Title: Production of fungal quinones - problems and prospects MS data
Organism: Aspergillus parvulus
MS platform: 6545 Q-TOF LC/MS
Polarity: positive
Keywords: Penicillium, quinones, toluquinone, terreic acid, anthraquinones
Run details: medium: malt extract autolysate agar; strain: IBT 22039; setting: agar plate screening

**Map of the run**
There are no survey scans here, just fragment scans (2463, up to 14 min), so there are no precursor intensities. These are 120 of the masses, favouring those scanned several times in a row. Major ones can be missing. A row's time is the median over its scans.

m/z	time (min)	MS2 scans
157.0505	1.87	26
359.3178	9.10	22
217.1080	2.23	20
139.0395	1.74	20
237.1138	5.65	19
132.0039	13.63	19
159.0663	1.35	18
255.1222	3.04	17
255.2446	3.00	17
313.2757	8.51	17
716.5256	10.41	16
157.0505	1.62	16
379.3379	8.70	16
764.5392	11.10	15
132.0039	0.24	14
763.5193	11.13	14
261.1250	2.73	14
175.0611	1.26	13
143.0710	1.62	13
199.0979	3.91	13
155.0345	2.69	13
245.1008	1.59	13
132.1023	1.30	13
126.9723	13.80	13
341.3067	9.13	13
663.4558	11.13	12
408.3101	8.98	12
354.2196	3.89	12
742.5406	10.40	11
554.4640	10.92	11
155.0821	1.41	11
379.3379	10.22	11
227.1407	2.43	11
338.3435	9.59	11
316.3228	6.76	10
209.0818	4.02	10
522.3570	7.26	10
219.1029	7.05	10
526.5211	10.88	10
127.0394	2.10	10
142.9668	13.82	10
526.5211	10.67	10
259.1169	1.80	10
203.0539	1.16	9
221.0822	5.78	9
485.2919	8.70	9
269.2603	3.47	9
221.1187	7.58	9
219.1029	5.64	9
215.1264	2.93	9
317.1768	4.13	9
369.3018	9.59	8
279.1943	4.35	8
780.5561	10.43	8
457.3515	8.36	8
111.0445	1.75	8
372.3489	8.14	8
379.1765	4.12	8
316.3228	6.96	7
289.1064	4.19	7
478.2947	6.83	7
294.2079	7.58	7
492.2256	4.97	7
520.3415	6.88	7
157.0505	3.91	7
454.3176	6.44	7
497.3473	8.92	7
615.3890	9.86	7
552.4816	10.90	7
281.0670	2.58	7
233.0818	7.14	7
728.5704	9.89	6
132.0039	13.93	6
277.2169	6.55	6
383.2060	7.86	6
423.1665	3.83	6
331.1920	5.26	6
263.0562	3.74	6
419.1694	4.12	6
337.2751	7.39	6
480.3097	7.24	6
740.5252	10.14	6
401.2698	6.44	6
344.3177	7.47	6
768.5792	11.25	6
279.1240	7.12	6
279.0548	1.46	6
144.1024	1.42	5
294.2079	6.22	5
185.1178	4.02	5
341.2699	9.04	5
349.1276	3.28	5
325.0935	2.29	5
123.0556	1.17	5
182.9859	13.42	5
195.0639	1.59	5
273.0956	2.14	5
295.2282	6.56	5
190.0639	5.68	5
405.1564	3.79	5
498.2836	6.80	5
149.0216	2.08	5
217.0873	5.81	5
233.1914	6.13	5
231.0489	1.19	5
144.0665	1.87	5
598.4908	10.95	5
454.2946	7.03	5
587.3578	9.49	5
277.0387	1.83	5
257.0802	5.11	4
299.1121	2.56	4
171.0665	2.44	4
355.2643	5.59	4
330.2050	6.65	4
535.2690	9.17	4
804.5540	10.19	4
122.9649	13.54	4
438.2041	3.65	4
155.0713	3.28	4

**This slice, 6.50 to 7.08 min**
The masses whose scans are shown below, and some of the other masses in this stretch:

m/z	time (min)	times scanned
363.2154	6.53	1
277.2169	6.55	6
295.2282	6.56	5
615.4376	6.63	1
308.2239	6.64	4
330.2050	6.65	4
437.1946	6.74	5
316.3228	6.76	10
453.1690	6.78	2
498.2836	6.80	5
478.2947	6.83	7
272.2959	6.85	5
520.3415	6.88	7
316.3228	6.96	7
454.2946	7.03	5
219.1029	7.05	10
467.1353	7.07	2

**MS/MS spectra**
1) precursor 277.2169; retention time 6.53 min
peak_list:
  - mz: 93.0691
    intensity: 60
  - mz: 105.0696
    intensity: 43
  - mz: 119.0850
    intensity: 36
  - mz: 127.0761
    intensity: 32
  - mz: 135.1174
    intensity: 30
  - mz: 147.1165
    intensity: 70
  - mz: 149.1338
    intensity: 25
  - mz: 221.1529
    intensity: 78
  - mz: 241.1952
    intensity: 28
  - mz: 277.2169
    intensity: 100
Tentative formulas, best first: C18H29O2+ 0.78. If C18H29O2+: fragments: 221.1529 C14H21O2+, 147.1165 C11H15+, 119.0850 C9H11+, 105.0696 C8H9+, 93.0691 C7H9+. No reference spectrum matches.

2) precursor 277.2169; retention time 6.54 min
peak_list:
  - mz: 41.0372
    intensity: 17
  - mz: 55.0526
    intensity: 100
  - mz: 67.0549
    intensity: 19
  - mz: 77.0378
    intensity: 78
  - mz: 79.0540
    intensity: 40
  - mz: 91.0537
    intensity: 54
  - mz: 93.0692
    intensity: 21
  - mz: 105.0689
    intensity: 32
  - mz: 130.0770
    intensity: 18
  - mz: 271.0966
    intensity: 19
Best ion formula, uncertain: C18H29O2+. A better scan would help confirm this.
Fragment ions: 77.0378 C6H5+; 79.0540 C6H7+; 91.0537 C7H7+; 93.0692 C7H9+; 105.0689 C8H9+; 130.0770 C10H10+•

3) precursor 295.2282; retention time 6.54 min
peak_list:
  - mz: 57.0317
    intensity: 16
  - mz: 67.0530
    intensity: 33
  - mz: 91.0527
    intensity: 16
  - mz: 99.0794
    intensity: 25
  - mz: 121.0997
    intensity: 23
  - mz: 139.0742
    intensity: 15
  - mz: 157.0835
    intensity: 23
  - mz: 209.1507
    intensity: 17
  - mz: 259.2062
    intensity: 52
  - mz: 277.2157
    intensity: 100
Ion formula C18H31O3+; adduct and structure open.
Fragment ions: 67.0530 C5H7+; 91.0527 C7H7+; 99.0794 C6H11O+; 121.0997 C9H13+; 139.0742 C8H11O2+; 277.2157 C18H29O2+ (loss of H2O)

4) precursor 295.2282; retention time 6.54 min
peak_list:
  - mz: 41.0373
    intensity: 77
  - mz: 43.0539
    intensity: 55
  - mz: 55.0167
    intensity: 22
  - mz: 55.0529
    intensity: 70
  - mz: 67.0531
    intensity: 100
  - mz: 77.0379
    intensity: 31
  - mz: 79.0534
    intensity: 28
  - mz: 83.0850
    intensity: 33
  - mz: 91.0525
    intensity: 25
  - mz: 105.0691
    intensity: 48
Ion formula C18H31O3+; adduct and structure open.
Fragment ions: 41.0373 C3H5+; 43.0539 C3H7+; 55.0167 C3H3O+; 55.0529 C4H7+; 67.0531 C5H7+; 77.0379 C6H5+; 79.0534 C6H7+; 83.0850 C6H11+; 105.0691 C8H9+

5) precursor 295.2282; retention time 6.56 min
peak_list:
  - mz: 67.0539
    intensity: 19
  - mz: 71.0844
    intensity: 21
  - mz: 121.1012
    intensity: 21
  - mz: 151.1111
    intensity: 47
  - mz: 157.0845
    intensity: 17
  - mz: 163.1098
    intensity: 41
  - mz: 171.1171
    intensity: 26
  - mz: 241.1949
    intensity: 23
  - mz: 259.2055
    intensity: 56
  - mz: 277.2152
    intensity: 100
Likely formula C18H30O3 ([M+H]+, ion C18H31O3+).
Fragment ions: 67.0539 C5H7+; 71.0844 C5H11+; 121.1012 C9H13+; 151.1111 C10H15O+; 157.0845 C8H13O3+; 163.1098 C11H15O+; 277.2152 C18H29O2+ (loss of H2O)

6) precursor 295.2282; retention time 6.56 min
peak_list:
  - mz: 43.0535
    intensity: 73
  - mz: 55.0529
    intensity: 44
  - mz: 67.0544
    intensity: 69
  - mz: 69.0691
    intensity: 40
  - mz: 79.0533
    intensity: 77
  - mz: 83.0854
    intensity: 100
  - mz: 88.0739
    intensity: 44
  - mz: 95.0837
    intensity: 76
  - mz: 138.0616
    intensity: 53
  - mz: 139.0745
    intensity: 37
Ion formula C18H31O3+; adduct and structure open.
Fragment ions: 43.0535 C3H7+; 55.0529 C4H7+; 67.0544 C5H7+; 69.0691 C5H9+; 79.0533 C6H7+; 83.0854 C6H11+; 139.0745 C8H11O2+

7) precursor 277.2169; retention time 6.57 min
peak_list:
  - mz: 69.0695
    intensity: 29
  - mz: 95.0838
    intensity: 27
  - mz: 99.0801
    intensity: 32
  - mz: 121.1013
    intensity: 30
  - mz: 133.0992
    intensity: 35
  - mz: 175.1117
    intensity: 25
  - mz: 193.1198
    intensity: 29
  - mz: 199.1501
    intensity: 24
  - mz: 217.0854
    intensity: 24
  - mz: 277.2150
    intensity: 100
Best ion formula, uncertain: C18H29O2+.
Fragment ions: 69.0695 C5H9+; 99.0801 C6H11O+; 121.1013 C9H13+; 277.2150 C18H29O2+ precursor

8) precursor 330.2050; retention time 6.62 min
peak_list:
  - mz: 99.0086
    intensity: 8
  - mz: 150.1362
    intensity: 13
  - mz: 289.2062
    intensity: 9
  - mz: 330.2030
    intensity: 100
Ion formula C18H29NNaO3+; adduct and structure open. This ion alone may not settle the call.

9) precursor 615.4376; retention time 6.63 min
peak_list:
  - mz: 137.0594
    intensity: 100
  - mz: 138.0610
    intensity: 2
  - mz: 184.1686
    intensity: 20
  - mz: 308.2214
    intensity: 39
Ion formula C36H59N2O6+; adduct and structure open. Class: Phenols.
Fragment ions: 137.0594 C8H9O2+; 184.1686 C11H22NO+; 308.2214 C18H30NO3+

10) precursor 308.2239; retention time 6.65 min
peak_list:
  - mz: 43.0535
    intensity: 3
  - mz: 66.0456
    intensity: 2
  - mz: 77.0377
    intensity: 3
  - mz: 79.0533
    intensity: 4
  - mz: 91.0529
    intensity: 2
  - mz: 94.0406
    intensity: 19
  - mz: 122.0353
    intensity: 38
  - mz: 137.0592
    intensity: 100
Level 2: Dihydrocapsaicin | C18H29NO3 | [M+H]+ | CC(C)CCCCCCC(=O)NCc1ccc(O)c(OC)c1 The spectrum does not separate it from n-vanillyldecanamide (CCCCCCCCCC(=O)NCc1ccc(O)c(OC)c1).
Fragment ions: 43.0535 C3H7+; 77.0377 C6H5+; 79.0533 C6H7+; 91.0529 C7H7+; 94.0406 C6H6O+•; 122.0353 C7H6O2+•; 137.0592 C8H9O2+

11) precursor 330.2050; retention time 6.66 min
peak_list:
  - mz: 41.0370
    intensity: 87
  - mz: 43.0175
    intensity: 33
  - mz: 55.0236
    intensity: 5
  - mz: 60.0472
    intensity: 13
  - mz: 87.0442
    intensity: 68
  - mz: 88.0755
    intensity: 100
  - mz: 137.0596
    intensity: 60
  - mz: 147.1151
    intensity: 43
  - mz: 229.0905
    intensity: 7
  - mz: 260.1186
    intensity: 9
Comes out with scan 10, and together they fit one molecule, C18H29NO3, as [M+H]+ there and [M+Na]+ here. [M+Na]+ of C18H29NO3, probably Dihydrocapsaicin, COc1cc(CNC(=O)CCCCCCC(C)C)ccc1O. Class: Phenols. This ion alone may not settle the call.
Fragment ions: 43.0175 C2H3O+; 87.0442 C4H7O2+; 88.0755 C4H10NO+; 137.0596 C8H9O2+; 147.1151 C11H15+

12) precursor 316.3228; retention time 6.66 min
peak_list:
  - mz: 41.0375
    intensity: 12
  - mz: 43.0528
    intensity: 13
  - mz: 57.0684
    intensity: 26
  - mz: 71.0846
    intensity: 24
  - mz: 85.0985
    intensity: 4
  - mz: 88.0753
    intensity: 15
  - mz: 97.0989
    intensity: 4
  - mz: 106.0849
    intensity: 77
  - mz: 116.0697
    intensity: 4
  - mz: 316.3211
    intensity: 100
Low-mass fragments fit 106.0849 C4H12NO2+, 88.0753 C4H10NO+, 71.0846 C5H11+, 41.0375 C3H5+. No confident formula. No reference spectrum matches.

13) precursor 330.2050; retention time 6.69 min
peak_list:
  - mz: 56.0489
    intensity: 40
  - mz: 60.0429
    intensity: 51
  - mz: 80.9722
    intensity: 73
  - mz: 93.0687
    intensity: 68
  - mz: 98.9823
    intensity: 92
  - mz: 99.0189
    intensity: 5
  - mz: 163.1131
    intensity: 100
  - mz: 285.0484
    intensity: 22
Appears at about the same time as scan 10, and the two masses fit one molecule, C18H29NO3, as [M+H]+ there and [M+Na]+ here. The ion is then C18H29NNaO3+.

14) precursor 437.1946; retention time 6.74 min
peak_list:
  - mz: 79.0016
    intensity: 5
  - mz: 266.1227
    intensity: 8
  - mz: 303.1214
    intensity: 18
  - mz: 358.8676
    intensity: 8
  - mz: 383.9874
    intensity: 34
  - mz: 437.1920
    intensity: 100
Best ion formula, uncertain: C24H30NaO6+.

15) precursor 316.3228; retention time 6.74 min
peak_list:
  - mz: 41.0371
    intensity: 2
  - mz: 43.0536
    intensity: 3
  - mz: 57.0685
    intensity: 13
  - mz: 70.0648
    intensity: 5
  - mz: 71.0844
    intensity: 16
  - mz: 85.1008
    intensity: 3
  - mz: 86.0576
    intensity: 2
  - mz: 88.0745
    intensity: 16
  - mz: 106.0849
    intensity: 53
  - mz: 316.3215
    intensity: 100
Tentative formulas, best first: C19H42NO2+ 0.79. If C19H42NO2+: peaks explained: 106.0849 C4H12NO2+, 88.0745 C4H10NO+, 85.1008 C6H13+, 71.0844 C5H11+, 70.0648 C4H8N+, 43.0536 C3H7+. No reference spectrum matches.

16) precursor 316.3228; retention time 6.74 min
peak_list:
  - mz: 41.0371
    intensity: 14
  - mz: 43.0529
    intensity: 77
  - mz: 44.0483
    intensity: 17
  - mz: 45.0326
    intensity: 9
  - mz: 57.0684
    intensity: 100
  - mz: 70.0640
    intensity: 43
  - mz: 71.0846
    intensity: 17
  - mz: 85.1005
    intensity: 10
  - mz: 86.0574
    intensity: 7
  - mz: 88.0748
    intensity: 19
Likely formula C19H41NO2 ([M+H]+, ion C19H42NO2+).

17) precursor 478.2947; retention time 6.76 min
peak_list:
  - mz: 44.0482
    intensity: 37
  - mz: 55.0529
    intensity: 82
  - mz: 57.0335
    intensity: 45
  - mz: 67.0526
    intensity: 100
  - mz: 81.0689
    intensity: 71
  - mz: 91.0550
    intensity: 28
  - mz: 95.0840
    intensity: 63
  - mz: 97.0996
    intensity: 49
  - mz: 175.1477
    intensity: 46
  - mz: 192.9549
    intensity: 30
Ion formula C23H45NO7P+; adduct and structure open. Class: Glycerophospholipids.
Fragment ions: 44.0482 C2H6N+; 55.0529 C4H7+; 57.0335 C3H5O+; 81.0689 C6H9+; 95.0840 C7H11+; 97.0996 C7H13+; 175.1477 C13H19+

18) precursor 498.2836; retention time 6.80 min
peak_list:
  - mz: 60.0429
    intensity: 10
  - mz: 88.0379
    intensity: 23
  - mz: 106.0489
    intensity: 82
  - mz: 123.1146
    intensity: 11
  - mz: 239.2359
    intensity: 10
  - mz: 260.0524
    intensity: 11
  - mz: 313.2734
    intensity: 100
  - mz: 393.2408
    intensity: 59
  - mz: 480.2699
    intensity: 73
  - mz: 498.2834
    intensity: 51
Low-mass fragments fit 106.0489 C3H8NO3+, 88.0379 C3H6NO2+. Tentative formulas, best first: C27H41NNaO6+ 0.23. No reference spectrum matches.

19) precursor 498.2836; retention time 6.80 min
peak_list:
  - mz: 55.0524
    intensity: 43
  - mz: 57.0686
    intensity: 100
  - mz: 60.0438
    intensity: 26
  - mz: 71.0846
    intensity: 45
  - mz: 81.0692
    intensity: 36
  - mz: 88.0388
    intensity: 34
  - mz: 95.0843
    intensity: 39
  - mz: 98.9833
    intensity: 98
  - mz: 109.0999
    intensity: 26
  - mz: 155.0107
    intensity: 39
Tentatively the lipid LPS 16:0 (C22H44NO9P, [M+H]+).
Fragment ions: 57.0686 C4H9+; 60.0438 C2H6NO+; 71.0846 C5H11+; 81.0692 C6H9+; 88.0388 C3H6NO2+; 95.0843 C7H11+; 98.9833 H4O4P+; 109.0999 C8H13+

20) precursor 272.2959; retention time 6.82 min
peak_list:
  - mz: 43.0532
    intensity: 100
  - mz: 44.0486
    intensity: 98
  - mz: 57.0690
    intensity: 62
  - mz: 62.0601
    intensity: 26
Likely formula C17H37NO ([M+H]+, ion C17H38NO+).
Fragment ions: 43.0532 C3H7+; 44.0486 C2H6N+; 57.0690 C4H9+; 62.0601 C2H8NO+
Candidates for C17H37NO [M+H]+, with the chance of each: 0.10 CCCCCCCCCCCCCC(C)NCCO (in silico); 0.90 none of these

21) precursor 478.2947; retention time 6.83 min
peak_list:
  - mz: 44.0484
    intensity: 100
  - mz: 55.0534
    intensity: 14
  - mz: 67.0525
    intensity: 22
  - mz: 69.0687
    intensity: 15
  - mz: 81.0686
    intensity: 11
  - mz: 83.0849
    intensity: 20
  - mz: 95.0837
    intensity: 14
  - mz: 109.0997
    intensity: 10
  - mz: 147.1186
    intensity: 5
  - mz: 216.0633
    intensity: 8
Likely formula C23H44NO7P ([M+H]+, ion C23H45NO7P+). Class: Glycerophospholipids.
Fragment ions: 44.0484 C2H6N+; 55.0534 C4H7+; 69.0687 C5H9+; 81.0686 C6H9+; 83.0849 C6H11+; 109.0997 C8H13+; 216.0633 C12H10NO3+

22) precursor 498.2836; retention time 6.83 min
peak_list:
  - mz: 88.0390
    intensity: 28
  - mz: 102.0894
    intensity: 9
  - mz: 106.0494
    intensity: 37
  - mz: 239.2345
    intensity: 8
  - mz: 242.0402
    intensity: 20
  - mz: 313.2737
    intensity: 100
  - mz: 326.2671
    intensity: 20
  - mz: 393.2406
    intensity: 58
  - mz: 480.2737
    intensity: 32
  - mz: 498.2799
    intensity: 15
Ion formula C22H45NO9P+; adduct and structure open. A better scan would help confirm this.

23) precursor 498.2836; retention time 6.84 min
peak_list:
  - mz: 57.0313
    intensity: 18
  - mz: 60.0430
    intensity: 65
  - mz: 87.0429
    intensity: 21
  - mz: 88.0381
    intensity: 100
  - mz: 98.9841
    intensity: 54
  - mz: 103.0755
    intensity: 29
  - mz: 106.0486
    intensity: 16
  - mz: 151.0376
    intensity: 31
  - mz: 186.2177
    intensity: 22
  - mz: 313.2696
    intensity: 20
Tentatively the lipid LPS 16:0 (C22H44NO9P, [M+H]+).
Fragment ions: 87.0429 C4H7O2+; 88.0381 C3H6NO2+; 98.9841 H4O4P+; 103.0755 C5H11O2+; 106.0486 C3H8NO3+; 151.0376 C8H7O3+

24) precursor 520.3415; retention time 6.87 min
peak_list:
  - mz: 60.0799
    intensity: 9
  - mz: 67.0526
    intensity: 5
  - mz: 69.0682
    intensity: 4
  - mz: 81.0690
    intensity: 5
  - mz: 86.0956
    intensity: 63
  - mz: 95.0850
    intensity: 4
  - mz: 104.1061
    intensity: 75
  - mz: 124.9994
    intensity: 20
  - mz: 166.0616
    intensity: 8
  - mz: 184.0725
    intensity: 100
Fragments are those of a lysophosphatidylcholine. Mass fits LPC 18:2, C26H50NO7P, as [M+H]+.
Fragment ions: 60.0799 C3H10N+; 81.0690 C6H9+; 86.0956 C5H12N+; 104.1061 C5H14NO+; 124.9994 C2H6O4P+; 166.0616 C5H13NO3P+; 184.0725 C5H15NO4P+

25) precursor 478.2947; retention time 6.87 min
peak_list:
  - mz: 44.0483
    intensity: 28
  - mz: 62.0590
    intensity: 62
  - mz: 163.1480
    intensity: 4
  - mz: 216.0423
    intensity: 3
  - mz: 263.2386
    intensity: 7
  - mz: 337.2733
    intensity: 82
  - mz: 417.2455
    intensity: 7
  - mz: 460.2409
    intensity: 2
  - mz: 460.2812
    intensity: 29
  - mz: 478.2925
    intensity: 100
Lipid: LPE 18:2 (C23H44NO7P, [M+H]+).
Fragment ions: 44.0483 C2H6N+; 62.0590 C2H8NO+; 163.1480 C12H19+; 337.2733 C21H37O3+; 460.2812 C23H43NO6P+ (loss of H2O); 478.2925 C23H45NO7P+ precursor

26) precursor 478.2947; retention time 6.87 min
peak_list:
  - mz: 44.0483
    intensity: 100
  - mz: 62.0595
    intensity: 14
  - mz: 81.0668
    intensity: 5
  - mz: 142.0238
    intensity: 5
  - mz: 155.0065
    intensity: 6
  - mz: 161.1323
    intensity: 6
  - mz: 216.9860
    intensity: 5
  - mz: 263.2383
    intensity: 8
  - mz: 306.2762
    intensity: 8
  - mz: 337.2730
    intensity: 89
[M+H]+ of LPE 18:2, C23H44NO7P (rule-based lipid annotation).
Fragment ions: 44.0483 C2H6N+; 62.0595 C2H8NO+; 161.1323 C12H17+; 306.2762 C20H36NO+; 337.2730 C21H37O3+

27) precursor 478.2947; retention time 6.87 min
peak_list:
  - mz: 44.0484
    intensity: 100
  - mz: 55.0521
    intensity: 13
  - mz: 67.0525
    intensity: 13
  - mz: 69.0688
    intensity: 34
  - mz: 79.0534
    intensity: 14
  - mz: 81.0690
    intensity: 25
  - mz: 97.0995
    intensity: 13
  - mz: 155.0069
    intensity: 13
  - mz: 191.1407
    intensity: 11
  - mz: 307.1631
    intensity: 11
Tentatively the lipid LPE 18:2 (C23H44NO7P, [M+H]+). A better scan would help confirm this.
Fragment ions: 44.0484 C2H6N+; 69.0688 C5H9+; 79.0534 C6H7+; 81.0690 C6H9+; 191.1407 C13H19O+

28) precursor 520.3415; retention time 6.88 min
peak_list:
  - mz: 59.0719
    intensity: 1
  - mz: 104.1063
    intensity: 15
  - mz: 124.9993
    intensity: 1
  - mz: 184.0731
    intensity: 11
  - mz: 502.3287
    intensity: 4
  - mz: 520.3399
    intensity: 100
lysophosphatidylcholine; LPC 18:2; C26H50NO7P; [M+H]+.
Fragment ions: 104.1063 C5H14NO+; 124.9993 C2H6O4P+; 184.0731 C5H15NO4P+; 520.3399 C26H51NO7P+ precursor

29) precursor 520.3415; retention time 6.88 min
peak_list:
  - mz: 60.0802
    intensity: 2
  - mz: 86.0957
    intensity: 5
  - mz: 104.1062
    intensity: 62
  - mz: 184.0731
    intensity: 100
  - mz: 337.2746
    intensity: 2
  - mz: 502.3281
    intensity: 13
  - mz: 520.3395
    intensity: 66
Level 3: LPC 18:2 | C26H50NO7P | [M+H]+. Double-bond position and branching are not determined.
Fragment ions: 86.0957 C5H12N+; 104.1062 C5H14NO+; 184.0731 C5H15NO4P+; 502.3281 C26H49NO6P+ (loss of H2O); 520.3395 C26H51NO7P+ precursor

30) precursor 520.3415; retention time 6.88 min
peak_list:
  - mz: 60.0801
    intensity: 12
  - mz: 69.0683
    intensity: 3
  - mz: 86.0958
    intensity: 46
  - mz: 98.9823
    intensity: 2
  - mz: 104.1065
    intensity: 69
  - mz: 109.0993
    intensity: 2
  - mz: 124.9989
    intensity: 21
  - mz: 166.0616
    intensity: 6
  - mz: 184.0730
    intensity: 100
Level 3: LPC 18:2 | C26H50NO7P | [M+H]+. The chain is known only by its carbons and double bonds.
Fragment ions: 60.0801 C3H10N+; 86.0958 C5H12N+; 104.1065 C5H14NO+; 124.9989 C2H6O4P+; 166.0616 C5H13NO3P+; 184.0730 C5H15NO4P+

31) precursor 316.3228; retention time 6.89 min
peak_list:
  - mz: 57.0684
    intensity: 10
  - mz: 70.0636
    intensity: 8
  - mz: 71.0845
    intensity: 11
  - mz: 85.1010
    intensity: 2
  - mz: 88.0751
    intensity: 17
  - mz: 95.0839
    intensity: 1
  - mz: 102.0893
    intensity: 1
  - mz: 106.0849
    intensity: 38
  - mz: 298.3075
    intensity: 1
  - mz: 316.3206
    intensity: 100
Ion formula C19H42NO2+; adduct and structure open.
Fragment ions: 71.0845 C5H11+; 85.1010 C6H13+; 316.3206 C19H42NO2+ precursor

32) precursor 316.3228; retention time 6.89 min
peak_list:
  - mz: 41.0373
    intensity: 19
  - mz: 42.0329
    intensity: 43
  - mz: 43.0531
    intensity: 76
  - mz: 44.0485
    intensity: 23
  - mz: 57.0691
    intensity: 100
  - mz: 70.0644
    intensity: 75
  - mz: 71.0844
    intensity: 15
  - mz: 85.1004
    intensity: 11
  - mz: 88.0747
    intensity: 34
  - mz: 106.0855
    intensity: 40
Likely formula C19H41NO2 ([M+H]+, ion C19H42NO2+).
Fragment ions: 41.0373 C3H5+; 42.0329 C2H4N+; 43.0531 C3H7+; 44.0485 C2H6N+; 57.0691 C4H9+; 70.0644 C4H8N+; 71.0844 C5H11+; 85.1004 C6H13+; 88.0747 C4H10NO+; 106.0855 C4H12NO2+
Candidates for C19H41NO2 [M+H]+, with the chance of each: 0.44 2-[2-hydroxyethyl(pentadecyl)amino]ethanol, CCCCCCCCCCCCCCCN(CCO)CCO; 0.04 2-[2-hydroxyethyl(13-methyltetradecyl)amino]ethanol, CC(C)CCCCCCCCCCCCN(CCO)CCO; 0.52 none of these

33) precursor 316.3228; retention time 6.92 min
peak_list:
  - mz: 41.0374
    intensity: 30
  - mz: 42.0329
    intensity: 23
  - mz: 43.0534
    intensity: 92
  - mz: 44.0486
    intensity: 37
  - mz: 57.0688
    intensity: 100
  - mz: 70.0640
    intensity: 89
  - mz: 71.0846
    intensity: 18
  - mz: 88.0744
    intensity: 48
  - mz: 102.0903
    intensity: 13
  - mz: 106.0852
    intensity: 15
Likely formula C19H41NO2 ([M+H]+, ion C19H42NO2+).
Fragment ions: 41.0374 C3H5+; 42.0329 C2H4N+; 43.0534 C3H7+; 44.0486 C2H6N+; 57.0688 C4H9+; 70.0640 C4H8N+; 71.0846 C5H11+; 88.0744 C4H10NO+; 102.0903 C5H12NO+; 106.0852 C4H12NO2+
Candidates for C19H41NO2 [M+H]+, with the chance of each: 0.44 2-[2-hydroxyethyl(pentadecyl)amino]ethanol, CCCCCCCCCCCCCCCN(CCO)CCO; 0.04 2-[2-hydroxyethyl(13-methyltetradecyl)amino]ethanol, CC(C)CCCCCCCCCCCCN(CCO)CCO; 0.52 none of these

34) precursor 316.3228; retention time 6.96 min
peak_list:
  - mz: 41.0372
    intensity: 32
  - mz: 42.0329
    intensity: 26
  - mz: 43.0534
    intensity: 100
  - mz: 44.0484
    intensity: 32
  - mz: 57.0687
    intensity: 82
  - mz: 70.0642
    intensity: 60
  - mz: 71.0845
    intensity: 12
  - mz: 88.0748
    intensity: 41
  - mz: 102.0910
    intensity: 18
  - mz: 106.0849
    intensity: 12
Likely formula C19H41NO2 ([M+H]+, ion C19H42NO2+). Class: Organonitrogen compounds.
Fragment ions: 42.0329 C2H4N+; 43.0534 C3H7+; 44.0484 C2H6N+; 57.0687 C4H9+; 70.0642 C4H8N+; 71.0845 C5H11+; 88.0748 C4H10NO+; 102.0910 C5H12NO+; 106.0849 C4H12NO2+
Candidates for C19H41NO2 [M+H]+, with the chance of each: 0.44 2-[2-hydroxyethyl(pentadecyl)amino]ethanol, CCCCCCCCCCCCCCCN(CCO)CCO; 0.04 2-[2-hydroxyethyl(13-methyltetradecyl)amino]ethanol, CC(C)CCCCCCCCCCCCN(CCO)CCO; 0.52 none of these

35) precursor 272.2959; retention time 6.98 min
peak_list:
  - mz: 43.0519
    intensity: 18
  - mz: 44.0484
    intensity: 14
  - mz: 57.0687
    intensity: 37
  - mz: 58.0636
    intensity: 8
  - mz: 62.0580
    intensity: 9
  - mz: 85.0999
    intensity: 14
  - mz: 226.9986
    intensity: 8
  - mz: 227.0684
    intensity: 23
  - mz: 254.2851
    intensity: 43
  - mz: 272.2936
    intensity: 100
Likely formula C17H37NO ([M+H]+, ion C17H38NO+).

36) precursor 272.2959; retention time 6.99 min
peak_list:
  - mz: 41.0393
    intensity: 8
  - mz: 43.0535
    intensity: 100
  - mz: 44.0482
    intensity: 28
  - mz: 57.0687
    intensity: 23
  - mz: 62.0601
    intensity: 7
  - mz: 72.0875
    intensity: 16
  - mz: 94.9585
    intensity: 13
Likely formula C17H37NO ([M+H]+, ion C17H38NO+).
Fragment ions: 41.0393 C3H5+; 43.0535 C3H7+; 44.0482 C2H6N+; 57.0687 C4H9+; 62.0601 C2H8NO+
Candidates for C17H37NO [M+H]+, with the chance of each: 0.10 CCCCCCCCCCCCCC(C)NCCO (in silico); 0.90 none of these

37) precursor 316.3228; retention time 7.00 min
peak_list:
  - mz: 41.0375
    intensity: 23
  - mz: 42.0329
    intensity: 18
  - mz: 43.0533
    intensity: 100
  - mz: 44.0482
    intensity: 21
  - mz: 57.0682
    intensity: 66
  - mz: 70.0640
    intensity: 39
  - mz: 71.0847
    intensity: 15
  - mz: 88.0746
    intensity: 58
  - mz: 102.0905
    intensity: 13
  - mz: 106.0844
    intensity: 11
Likely formula C19H41NO2 ([M+H]+, ion C19H42NO2+). Class: Organonitrogen compounds.
Fragment ions: 41.0375 C3H5+; 42.0329 C2H4N+; 43.0533 C3H7+; 70.0640 C4H8N+; 71.0847 C5H11+; 88.0746 C4H10NO+; 102.0905 C5H12NO+
Candidates for C19H41NO2 [M+H]+, with the chance of each: 0.44 2-[2-hydroxyethyl(pentadecyl)amino]ethanol, CCCCCCCCCCCCCCCN(CCO)CCO; 0.04 2-[2-hydroxyethyl(13-methyltetradecyl)amino]ethanol, CC(C)CCCCCCCCCCCCN(CCO)CCO; 0.52 none of these

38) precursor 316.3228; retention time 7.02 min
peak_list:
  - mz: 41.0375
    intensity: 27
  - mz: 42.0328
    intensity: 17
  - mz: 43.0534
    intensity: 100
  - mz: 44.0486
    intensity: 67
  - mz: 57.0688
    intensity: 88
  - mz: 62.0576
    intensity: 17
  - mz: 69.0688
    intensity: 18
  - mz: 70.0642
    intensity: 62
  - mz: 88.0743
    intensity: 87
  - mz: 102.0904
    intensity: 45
Likely formula C19H41NO2 ([M+H]+, ion C19H42NO2+). Class: Organonitrogen compounds.
Fragment ions: 41.0375 C3H5+; 42.0328 C2H4N+; 43.0534 C3H7+; 44.0486 C2H6N+; 57.0688 C4H9+; 69.0688 C5H9+; 70.0642 C4H8N+; 88.0743 C4H10NO+; 102.0904 C5H12NO+
Candidates for C19H41NO2 [M+H]+, with the chance of each: 0.44 2-[2-hydroxyethyl(pentadecyl)amino]ethanol, CCCCCCCCCCCCCCCN(CCO)CCO; 0.04 2-[2-hydroxyethyl(13-methyltetradecyl)amino]ethanol, CC(C)CCCCCCCCCCCCN(CCO)CCO; 0.52 none of these

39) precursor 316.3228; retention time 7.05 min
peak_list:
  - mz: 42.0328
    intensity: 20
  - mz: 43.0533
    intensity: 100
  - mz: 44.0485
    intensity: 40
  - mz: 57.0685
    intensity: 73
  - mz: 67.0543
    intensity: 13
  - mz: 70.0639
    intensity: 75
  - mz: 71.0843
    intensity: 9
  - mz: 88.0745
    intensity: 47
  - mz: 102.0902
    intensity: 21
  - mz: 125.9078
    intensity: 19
Likely formula C19H41NO2 ([M+H]+, ion C19H42NO2+).
Fragment ions: 42.0328 C2H4N+; 43.0533 C3H7+; 44.0485 C2H6N+; 67.0543 C5H7+; 70.0639 C4H8N+; 71.0843 C5H11+; 88.0745 C4H10NO+; 102.0902 C5H12NO+
Candidates for C19H41NO2 [M+H]+, with the chance of each: 0.44 2-[2-hydroxyethyl(pentadecyl)amino]ethanol, CCCCCCCCCCCCCCCN(CCO)CCO; 0.04 2-[2-hydroxyethyl(13-methyltetradecyl)amino]ethanol, CC(C)CCCCCCCCCCCCN(CCO)CCO; 0.52 none of these

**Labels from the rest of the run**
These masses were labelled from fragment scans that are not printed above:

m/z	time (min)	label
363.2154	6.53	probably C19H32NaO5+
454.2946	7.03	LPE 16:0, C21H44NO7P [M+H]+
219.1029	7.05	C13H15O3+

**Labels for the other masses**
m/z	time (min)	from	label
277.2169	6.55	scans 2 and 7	tentatively C18H29O2+
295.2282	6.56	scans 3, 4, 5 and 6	probably C18H30O3 [M+H]+
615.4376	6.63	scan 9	C36H59N2O6+
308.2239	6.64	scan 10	putatively Dihydrocapsaicin or an isomer, C18H29NO3 [M+H]+
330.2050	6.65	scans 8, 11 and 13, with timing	probably [M+Na]+ of the molecule that gives 308.2239 (putatively Dihydrocapsaicin or an isomer)
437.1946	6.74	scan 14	tentatively C24H30NaO6+
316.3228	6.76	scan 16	probably C19H41NO2 [M+H]+
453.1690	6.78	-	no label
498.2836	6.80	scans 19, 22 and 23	tentatively LPS 16:0, C22H44NO9P [M+H]+
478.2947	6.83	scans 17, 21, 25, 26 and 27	LPE 18:2, C23H44NO7P [M+H]+
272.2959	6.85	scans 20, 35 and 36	probably C17H37NO [M+H]+
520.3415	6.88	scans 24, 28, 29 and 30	LPC 18:2, C26H50NO7P [M+H]+
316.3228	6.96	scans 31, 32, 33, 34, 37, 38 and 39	probably C19H41NO2 [M+H]+
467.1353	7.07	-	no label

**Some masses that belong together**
- At 6.64 min, 2 masses probably come from one molecule, putatively Dihydrocapsaicin or an isomer (C18H29NO3): 308.2239 [M+H]+ and 330.2050 [M+Na]+.